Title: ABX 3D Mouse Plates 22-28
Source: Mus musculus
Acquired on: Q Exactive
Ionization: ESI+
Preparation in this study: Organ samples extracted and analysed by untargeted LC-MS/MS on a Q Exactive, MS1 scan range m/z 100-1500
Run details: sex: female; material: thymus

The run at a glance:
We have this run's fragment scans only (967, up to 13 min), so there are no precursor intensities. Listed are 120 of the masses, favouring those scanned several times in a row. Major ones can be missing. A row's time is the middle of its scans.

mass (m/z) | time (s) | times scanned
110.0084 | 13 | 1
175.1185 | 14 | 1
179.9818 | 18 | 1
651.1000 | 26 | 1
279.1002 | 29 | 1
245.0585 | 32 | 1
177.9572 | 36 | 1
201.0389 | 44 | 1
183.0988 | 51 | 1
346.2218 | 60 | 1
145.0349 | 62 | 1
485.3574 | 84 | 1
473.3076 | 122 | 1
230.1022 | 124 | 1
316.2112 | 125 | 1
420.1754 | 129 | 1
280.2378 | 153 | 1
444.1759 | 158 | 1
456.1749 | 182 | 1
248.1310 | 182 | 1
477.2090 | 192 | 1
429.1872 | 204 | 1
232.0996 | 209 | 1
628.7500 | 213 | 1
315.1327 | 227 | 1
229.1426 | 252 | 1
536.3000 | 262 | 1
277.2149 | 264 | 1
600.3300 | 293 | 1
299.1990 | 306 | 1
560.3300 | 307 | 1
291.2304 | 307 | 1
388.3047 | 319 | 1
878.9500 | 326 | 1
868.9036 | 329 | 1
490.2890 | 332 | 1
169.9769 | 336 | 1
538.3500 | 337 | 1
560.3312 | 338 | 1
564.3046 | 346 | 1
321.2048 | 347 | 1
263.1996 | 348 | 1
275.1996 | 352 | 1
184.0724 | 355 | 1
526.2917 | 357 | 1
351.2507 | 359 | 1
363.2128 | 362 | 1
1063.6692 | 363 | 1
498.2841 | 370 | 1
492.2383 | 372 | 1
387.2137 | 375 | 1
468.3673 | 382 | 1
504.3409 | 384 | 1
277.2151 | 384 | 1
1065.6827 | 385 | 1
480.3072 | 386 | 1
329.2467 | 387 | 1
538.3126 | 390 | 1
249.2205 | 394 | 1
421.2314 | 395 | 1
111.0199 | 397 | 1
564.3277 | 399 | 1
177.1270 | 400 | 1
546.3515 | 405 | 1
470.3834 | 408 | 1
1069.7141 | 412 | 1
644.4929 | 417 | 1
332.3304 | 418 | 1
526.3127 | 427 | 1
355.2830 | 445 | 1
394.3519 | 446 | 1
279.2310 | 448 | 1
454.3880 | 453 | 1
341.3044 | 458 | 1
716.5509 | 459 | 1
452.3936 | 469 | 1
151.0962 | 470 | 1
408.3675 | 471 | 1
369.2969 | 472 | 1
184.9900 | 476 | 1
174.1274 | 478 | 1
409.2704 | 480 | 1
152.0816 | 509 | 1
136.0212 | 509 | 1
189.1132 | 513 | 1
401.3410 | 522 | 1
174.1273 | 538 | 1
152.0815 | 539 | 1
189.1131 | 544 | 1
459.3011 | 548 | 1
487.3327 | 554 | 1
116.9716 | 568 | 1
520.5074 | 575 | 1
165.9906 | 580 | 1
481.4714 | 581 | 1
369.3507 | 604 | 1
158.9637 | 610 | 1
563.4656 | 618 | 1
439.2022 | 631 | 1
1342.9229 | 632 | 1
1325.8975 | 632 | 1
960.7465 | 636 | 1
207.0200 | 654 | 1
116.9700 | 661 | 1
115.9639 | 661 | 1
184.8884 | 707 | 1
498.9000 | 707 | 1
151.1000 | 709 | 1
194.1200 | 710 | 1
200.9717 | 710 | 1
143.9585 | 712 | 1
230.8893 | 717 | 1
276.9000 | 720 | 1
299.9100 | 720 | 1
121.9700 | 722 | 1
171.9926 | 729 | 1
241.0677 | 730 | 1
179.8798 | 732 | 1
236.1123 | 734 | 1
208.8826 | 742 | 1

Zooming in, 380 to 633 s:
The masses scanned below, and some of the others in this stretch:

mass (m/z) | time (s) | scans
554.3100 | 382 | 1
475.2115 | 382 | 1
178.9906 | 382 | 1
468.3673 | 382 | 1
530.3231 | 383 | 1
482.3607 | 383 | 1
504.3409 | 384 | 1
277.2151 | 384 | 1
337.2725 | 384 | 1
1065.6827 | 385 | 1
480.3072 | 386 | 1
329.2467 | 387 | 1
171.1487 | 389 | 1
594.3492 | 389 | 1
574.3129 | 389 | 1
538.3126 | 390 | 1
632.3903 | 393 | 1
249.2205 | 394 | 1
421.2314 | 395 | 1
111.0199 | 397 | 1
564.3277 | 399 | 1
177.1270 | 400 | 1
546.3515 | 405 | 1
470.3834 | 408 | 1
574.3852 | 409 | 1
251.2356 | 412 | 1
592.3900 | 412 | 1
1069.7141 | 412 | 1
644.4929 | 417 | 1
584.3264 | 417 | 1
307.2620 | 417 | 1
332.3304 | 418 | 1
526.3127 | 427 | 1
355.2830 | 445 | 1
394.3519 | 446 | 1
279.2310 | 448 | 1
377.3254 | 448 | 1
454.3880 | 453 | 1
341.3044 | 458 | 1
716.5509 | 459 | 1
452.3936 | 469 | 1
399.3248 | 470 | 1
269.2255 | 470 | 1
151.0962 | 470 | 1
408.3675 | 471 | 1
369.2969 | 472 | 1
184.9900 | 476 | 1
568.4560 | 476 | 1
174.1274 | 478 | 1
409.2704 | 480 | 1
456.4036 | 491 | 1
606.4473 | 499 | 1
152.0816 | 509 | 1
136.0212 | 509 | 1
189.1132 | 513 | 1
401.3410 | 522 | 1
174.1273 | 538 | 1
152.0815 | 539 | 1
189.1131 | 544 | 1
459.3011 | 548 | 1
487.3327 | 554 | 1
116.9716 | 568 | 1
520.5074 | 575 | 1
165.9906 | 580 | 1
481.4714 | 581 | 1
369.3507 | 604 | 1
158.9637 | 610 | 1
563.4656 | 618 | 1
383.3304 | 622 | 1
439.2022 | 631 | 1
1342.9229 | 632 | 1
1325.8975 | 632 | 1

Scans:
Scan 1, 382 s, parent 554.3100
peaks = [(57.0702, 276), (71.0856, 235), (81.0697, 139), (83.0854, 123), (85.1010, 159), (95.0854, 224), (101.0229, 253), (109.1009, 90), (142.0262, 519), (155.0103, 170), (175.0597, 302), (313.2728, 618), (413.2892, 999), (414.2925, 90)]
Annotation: Fragments: 413.2892 C23H41O6+, 313.2728 C19H37O3+, 175.0597 C7H11O5+, 142.0262 C2H9NO4P+. Probably PE 20:1;O2, C25H48NO10P, as [M+H]+.

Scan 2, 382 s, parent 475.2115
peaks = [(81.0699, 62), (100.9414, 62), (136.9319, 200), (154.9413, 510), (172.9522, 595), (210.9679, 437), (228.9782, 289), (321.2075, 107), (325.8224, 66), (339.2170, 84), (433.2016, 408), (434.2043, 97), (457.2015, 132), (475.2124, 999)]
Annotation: Mass differences fit H2O to 457.2015, C2H2O to 433.2016. Fragments with one fitting formula: 81.0699 C6H9+. No formula scored well. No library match.

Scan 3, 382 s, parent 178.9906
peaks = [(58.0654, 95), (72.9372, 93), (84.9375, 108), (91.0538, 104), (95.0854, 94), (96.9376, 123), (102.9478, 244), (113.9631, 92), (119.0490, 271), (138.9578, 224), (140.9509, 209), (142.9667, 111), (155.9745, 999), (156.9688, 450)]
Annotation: Likely inorganic or metal-containing ion.

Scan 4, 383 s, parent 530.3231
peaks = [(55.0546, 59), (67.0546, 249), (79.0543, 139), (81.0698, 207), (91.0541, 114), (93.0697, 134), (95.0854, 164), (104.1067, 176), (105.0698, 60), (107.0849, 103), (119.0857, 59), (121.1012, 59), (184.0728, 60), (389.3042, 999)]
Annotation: Assigned product ions: 389.3042 C25H41O3+, 104.1067 C5H14NO+, 81.0698 C6H9+, 67.0546 C5H7+. Ion formula C27H49NO7P+; adduct and structure open. Likely class: Glycerophospholipids.

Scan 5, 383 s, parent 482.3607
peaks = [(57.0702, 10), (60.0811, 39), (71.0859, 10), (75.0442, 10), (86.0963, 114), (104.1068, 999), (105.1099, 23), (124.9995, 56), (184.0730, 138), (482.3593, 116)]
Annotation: Marker ions: 184.0730 phosphocholine head group, 104.1068 choline, 60.0811 protonated trimethylamine. Lipid LPC O-16:0 (C24H52NO6P, [M+H]+), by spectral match. Compound class: ether lysophosphatidylcholine.

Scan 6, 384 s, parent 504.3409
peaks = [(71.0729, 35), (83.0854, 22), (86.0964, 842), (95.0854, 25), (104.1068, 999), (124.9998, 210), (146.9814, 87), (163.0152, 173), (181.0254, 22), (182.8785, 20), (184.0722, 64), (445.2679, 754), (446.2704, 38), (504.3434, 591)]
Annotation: Appears at about the same time as scan 5, and the two masses fit one molecule, C24H52NO6P, as [M+H]+ there and [M+Na]+ here. Mass differences fit C3H9N to 445.2679. Fragments: 445.2679 C21H43NaO6P+, 104.1068 C5H14NO+, 86.0964 C5H12N+. A weak lead: LPC O-16:0, C24H52NO6P, [M+Na]+.

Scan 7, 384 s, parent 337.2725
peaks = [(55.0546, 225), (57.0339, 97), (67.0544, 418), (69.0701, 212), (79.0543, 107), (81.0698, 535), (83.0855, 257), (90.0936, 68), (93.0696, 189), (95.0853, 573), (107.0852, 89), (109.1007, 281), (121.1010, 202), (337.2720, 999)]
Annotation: Fragment formulas: 95.0853 C7H11+, 81.0698 C6H9+. A weak lead: MG 18:2, C21H38O4, [M+H-H2O]+.

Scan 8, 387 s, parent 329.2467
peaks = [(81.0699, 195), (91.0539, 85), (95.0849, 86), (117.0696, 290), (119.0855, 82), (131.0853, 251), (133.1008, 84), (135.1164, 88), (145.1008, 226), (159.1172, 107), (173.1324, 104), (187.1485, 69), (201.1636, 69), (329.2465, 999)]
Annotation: Fragments: 145.1008 C11H13+, 131.0853 C10H11+, 117.0696 C9H9+, 81.0699 C6H9+. Probably FA 22:5;O, C22H34O3, as [M+H-H2O]+.

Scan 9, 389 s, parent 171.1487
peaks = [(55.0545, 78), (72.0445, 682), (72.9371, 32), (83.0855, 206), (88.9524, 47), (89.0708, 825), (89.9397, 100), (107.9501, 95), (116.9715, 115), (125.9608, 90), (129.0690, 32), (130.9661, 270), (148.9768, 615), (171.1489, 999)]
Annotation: Peaks explained: 89.0708 C3H9N2O+, 83.0855 C6H11+, 72.0445 C3H6NO+, 55.0545 C4H7+. [M+H]+ of C9H18N2O; best candidate, uncertain: 3-Cyclohexyl-1,1-dimethylurea, CN(C)C(=O)NC1CCCCC1.
Possible structures for C9H18N2O [M+H]+ (probability):
- 3-Cyclohexyl-1,1-dimethylurea, CN(C)C(=O)NC1CCCCC1, p=59%
- other, p=41%

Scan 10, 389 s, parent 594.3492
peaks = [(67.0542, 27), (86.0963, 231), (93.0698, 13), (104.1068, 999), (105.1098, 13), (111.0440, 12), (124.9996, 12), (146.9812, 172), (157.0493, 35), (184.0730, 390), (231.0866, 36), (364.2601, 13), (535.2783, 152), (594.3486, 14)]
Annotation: Fragment formulas: 535.2783 C27H45NaO7P+, 146.9812 C2H5NaO4P+, 104.1068 C5H14NO+, 86.0963 C5H12N+. A weak lead: LPC 22:4, C30H54NO7P, [M+Na]+.

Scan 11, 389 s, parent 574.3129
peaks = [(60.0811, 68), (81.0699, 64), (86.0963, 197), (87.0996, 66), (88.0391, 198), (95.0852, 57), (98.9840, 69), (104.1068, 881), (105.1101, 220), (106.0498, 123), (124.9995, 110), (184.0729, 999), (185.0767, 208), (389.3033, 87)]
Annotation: Peaks explained: 184.0729 C5H15NO4P+, 104.1068 C5H14NO+, 88.0391 C3H6NO2+, 86.0963 C5H12N+. Probably LPS 22:4, C28H48NO9P, as [M+H]+.

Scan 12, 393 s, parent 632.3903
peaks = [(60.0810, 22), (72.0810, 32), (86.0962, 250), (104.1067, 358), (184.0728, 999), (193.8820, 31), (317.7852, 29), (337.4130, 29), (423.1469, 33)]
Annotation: Fragments with one fitting formula: 104.1067 C5H14NO+, 86.0962 C5H12N+. Ranked ion formulas (unconfirmed): C32H59NO9P+ 0.52. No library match.

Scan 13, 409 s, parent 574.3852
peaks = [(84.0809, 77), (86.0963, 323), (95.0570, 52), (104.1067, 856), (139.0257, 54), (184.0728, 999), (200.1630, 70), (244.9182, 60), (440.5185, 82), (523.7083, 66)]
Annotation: LPC 22:3, C30H56NO7P, [M+H]+; lysophosphatidylcholine by its class-specific fragments.

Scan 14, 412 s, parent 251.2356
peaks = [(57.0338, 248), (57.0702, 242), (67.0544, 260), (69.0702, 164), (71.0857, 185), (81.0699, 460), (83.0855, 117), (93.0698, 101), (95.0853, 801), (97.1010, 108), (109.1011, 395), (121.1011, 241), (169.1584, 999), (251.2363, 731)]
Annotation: Assigned product ions: 169.1584 C11H21O+, 109.1011 C8H13+, 95.0853 C7H11+, 81.0699 C6H9+, 67.0544 C5H7+, 57.0338 C3H5O+. Ion C17H31O+, likely [M+H]+ of C17H30O; structure open. Likely class: Organooxygen compounds.
Possible structures for C17H30O [M+H]+ (probability):
- CCCCCCCCC(=O)C=CC1CCCCC1 (in silico), p=11%
- other, p=89%

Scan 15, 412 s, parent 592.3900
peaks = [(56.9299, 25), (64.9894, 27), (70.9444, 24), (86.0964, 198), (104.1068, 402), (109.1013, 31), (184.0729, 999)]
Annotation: Fragments with one fitting formula: 104.1068 C5H14NO+, 86.0964 C5H12N+. No formula scored well. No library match.

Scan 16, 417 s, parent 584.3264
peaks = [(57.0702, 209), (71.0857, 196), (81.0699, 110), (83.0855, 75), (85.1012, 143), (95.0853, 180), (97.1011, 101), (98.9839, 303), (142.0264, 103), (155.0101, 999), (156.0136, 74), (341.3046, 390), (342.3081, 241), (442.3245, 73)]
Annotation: Probably LPI 18:0, C27H53O12P, as [M+H-H2O]+. The selected precursor is its M+1 isotope peak.

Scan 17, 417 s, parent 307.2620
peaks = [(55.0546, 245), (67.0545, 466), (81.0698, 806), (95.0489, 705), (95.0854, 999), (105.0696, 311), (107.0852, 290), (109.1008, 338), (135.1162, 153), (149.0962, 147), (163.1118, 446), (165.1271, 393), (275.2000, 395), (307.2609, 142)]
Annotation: Fragment formulas: 95.0854 C7H11+, 95.0489 C6H7O+, 81.0698 C6H9+, 67.0545 C5H7+. Ion formula C20H35O2+; adduct and structure open.

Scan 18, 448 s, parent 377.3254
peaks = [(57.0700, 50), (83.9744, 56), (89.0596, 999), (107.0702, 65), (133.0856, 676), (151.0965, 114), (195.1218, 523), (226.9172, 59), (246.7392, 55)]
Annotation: Ion C21H45O5+, likely [M+H]+ of C21H44O5; structure open. Likely class: Organooxygen compounds.
Possible structures for C21H44O5 [M+H]+ (probability):
- 2-[2-[2-(2-tridecoxyethoxy)ethoxy]ethoxy]ethanol, CCCCCCCCCCCCCOCCOCCOCCOCCO, p=46%
- 2-[2-[2-[2-(11-methyldodecoxy)ethoxy]ethoxy]ethoxy]ethanol, CC(C)CCCCCCCCCCOCCOCCOCCOCCO, p=3%
- other, p=51%

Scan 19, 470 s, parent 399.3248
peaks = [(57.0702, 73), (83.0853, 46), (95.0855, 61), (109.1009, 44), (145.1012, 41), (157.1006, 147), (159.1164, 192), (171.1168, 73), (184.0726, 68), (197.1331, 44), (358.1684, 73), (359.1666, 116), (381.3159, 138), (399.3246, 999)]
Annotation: Fragments: 159.1164 C12H15+, 157.1006 C12H13+. The ion is best explained as C27H43O2+.

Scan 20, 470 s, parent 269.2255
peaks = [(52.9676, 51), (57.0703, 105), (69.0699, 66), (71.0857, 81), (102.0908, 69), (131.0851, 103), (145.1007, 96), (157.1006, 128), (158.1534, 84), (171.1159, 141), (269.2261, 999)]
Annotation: Assigned ions: 171.1159 C13H15+, 157.1006 C12H13+, 131.0851 C10H11+, 57.0703 C4H9+. Ion formula C20H29+; adduct and structure open.

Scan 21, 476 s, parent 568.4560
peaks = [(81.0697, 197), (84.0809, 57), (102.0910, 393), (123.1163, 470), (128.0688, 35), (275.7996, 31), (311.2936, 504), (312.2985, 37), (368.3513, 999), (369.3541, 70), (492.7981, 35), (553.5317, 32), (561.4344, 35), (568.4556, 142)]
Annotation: Fragments: 368.3513 C23H46NO2+, 311.2936 C20H39O2+, 123.1163 C9H15+, 102.0910 C5H12NO+. Ion C33H62NO6+, likely [M+H]+ of C33H61NO6; structure open. Likely class: Fatty Acyls.
Possible structures for C33H61NO6 [M+H]+ (probability):
- CCCCCCCCCCCCCCCCCC(=O)OCCN1C(C)(C)CC(OC(=O)CCC(=O)O)CC1(C)C (in silico), p=22%
- other, p=78%

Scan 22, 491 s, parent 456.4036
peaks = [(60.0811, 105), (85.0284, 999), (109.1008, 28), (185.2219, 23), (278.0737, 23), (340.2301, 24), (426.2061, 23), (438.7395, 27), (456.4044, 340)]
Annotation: Assigned ions: 85.0284 C4H5O2+, 60.0811 C3H10N+. Ion formula C27H54NO4+; adduct and structure open. Likely class: Fatty Acyls.

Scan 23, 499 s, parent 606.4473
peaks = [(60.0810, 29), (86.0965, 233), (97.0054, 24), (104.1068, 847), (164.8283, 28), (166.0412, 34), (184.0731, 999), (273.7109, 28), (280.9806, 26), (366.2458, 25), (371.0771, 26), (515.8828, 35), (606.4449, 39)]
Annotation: Assigned product ions: 184.0731 C5H15NO4P+, 104.1068 C5H14NO+. Level 3: LPC 24:1 | C32H64NO7P | [M+H]+. The chain is known only by its carbons and double bonds.

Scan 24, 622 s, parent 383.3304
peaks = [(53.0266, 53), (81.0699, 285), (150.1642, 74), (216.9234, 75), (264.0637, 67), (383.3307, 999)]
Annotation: Tentative composition C27H43O+. Likely class: Steroids and steroid derivatives.
Possible structures for C27H42O [M+H]+ (probability):
- 3,5-cholestadien-7-one, CC(C)CCCC(C)C1CCC2C3C(=O)C=C4C=CCCC4(C)C3CCC12C, p=40%
- other, p=60%

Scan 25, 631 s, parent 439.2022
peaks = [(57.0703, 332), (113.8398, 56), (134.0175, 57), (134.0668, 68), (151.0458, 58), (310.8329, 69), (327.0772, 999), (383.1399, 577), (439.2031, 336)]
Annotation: Ion C26H32O4P+, likely [M+H]+ of C26H31O4P; structure open.
Possible structures for C26H31O4P [M+H]+ (probability):
- bis(4-tert-butylphenyl) phenyl phosphate, CC(C)(C)c1ccc(OP(=O)(Oc2ccccc2)Oc2ccc(C(C)(C)C)cc2)cc1, p=16%
- bis(2-tert-butylphenyl) phenyl phosphate, CC(C)(C)c1ccccc1OP(=O)(Oc1ccccc1)Oc1ccccc1C(C)(C)C, p=15%
- (2,4-ditert-butylphenyl) diphenyl phosphate, CC(C)(C)c1ccc(OP(=O)(Oc2ccccc2)Oc2ccccc2)c(C(C)(C)C)c1, p=5%
- bis(3-tert-butylphenyl) phenyl phosphate, CC(C)(C)c1cccc(OP(=O)(Oc2ccccc2)Oc2cccc(C(C)(C)C)c2)c1, p=3%
- other, p=61%

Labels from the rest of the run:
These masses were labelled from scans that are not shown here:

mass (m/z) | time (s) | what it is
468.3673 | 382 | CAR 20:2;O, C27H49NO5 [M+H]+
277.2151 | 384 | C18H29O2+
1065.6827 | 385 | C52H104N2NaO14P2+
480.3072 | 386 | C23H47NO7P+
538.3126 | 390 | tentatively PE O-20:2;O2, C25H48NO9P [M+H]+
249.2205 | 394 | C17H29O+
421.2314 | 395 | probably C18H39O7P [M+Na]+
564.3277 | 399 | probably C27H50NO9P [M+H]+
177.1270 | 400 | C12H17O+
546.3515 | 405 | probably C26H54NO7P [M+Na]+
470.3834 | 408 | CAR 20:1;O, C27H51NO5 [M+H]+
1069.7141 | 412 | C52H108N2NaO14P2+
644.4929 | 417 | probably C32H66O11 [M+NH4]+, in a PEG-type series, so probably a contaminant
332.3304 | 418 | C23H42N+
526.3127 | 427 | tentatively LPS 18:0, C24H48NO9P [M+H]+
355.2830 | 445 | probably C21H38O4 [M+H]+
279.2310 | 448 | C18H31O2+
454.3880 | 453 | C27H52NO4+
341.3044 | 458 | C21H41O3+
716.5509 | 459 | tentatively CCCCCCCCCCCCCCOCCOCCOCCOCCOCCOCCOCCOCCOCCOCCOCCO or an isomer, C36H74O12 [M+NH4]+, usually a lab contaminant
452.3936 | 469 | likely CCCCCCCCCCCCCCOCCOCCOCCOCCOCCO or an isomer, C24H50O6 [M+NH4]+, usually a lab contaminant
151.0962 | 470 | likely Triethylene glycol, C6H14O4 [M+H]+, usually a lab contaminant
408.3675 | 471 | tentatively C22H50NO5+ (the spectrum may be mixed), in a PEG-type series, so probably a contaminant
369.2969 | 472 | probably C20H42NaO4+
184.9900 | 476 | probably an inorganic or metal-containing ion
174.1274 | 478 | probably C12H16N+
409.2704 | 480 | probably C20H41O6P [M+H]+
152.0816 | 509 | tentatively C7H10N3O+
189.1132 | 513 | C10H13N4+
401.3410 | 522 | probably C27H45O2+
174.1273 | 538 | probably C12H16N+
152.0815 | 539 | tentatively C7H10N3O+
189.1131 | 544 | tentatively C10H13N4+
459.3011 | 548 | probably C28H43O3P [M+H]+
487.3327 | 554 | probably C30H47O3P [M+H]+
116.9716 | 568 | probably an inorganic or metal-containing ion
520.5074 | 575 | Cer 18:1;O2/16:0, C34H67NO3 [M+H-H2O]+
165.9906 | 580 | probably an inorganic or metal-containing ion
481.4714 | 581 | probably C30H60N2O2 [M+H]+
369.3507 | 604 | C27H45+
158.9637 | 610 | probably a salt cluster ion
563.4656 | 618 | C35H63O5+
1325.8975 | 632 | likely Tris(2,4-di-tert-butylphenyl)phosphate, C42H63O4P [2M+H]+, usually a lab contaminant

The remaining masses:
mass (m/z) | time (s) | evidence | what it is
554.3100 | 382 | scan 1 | likely PE 20:1;O2, C25H48NO10P [M+H]+
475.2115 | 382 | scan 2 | unknown
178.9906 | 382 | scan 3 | probably an inorganic or metal-containing ion
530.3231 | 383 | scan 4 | C27H49NO7P+
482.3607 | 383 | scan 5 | putatively LPC O-16:0, C24H52NO6P [M+H]+
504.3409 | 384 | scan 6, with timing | probably [M+Na]+ of the molecule that gives 482.3607 (putatively LPC O-16:0)
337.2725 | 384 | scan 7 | tentatively MG 18:2, C21H38O4 [M+H-H2O]+
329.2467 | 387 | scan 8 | likely FA 22:5;O, C22H34O3 [M+H-H2O]+
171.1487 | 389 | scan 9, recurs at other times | tentatively 3-Cyclohexyl-1,1-dimethylurea, C9H18N2O [M+H]+ (perhaps background, or a peak's tail)
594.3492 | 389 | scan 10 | tentatively LPC 22:4, C30H54NO7P [M+Na]+
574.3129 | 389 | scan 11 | likely LPS 22:4, C28H48NO9P [M+H]+
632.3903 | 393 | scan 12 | unknown
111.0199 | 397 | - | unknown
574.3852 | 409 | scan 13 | LPC 22:3, C30H56NO7P [M+H]+
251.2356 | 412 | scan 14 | probably C17H30O [M+H]+
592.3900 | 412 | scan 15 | unknown
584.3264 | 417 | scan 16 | perhaps an isotope peak of C27H52O11P+
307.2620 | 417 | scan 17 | C20H35O2+
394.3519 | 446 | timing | probably [M+NH4]+ of the molecule that gives 377.3254 (C21H44O5)
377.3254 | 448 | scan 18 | probably C21H44O5 [M+H]+
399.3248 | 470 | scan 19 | C27H43O2+
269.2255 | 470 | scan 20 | C20H29+
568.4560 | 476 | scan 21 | probably C33H61NO6 [M+H]+
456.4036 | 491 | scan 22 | C27H54NO4+
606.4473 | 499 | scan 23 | LPC 24:1, C32H64NO7P [M+H]+
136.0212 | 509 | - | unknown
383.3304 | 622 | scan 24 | tentatively C27H43O+
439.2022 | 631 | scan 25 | probably C26H31O4P [M+H]+
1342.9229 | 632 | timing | probably [2M+NH4]+ of the molecule that gives 1325.8975 (likely Tris(2,4-di-tert-butylphenyl)phosphate), usually a lab contaminant

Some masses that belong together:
- At 383 s, 2 masses probably come from one molecule, putatively LPC O-16:0 (C24H52NO6P): 482.3607 [M+H]+ and 504.3409 [M+Na]+.
- At 448 s, 2 masses probably come from one molecule, C21H44O5: 377.3254 [M+H]+ and 394.3519 [M+NH4]+.
- At 632 s, 2 masses probably come from one molecule, likely Tris(2,4-di-tert-butylphenyl)phosphate (C42H63O4P), usually a lab contaminant: 1325.8975 [2M+H]+ and 1342.9229 [2M+NH4]+.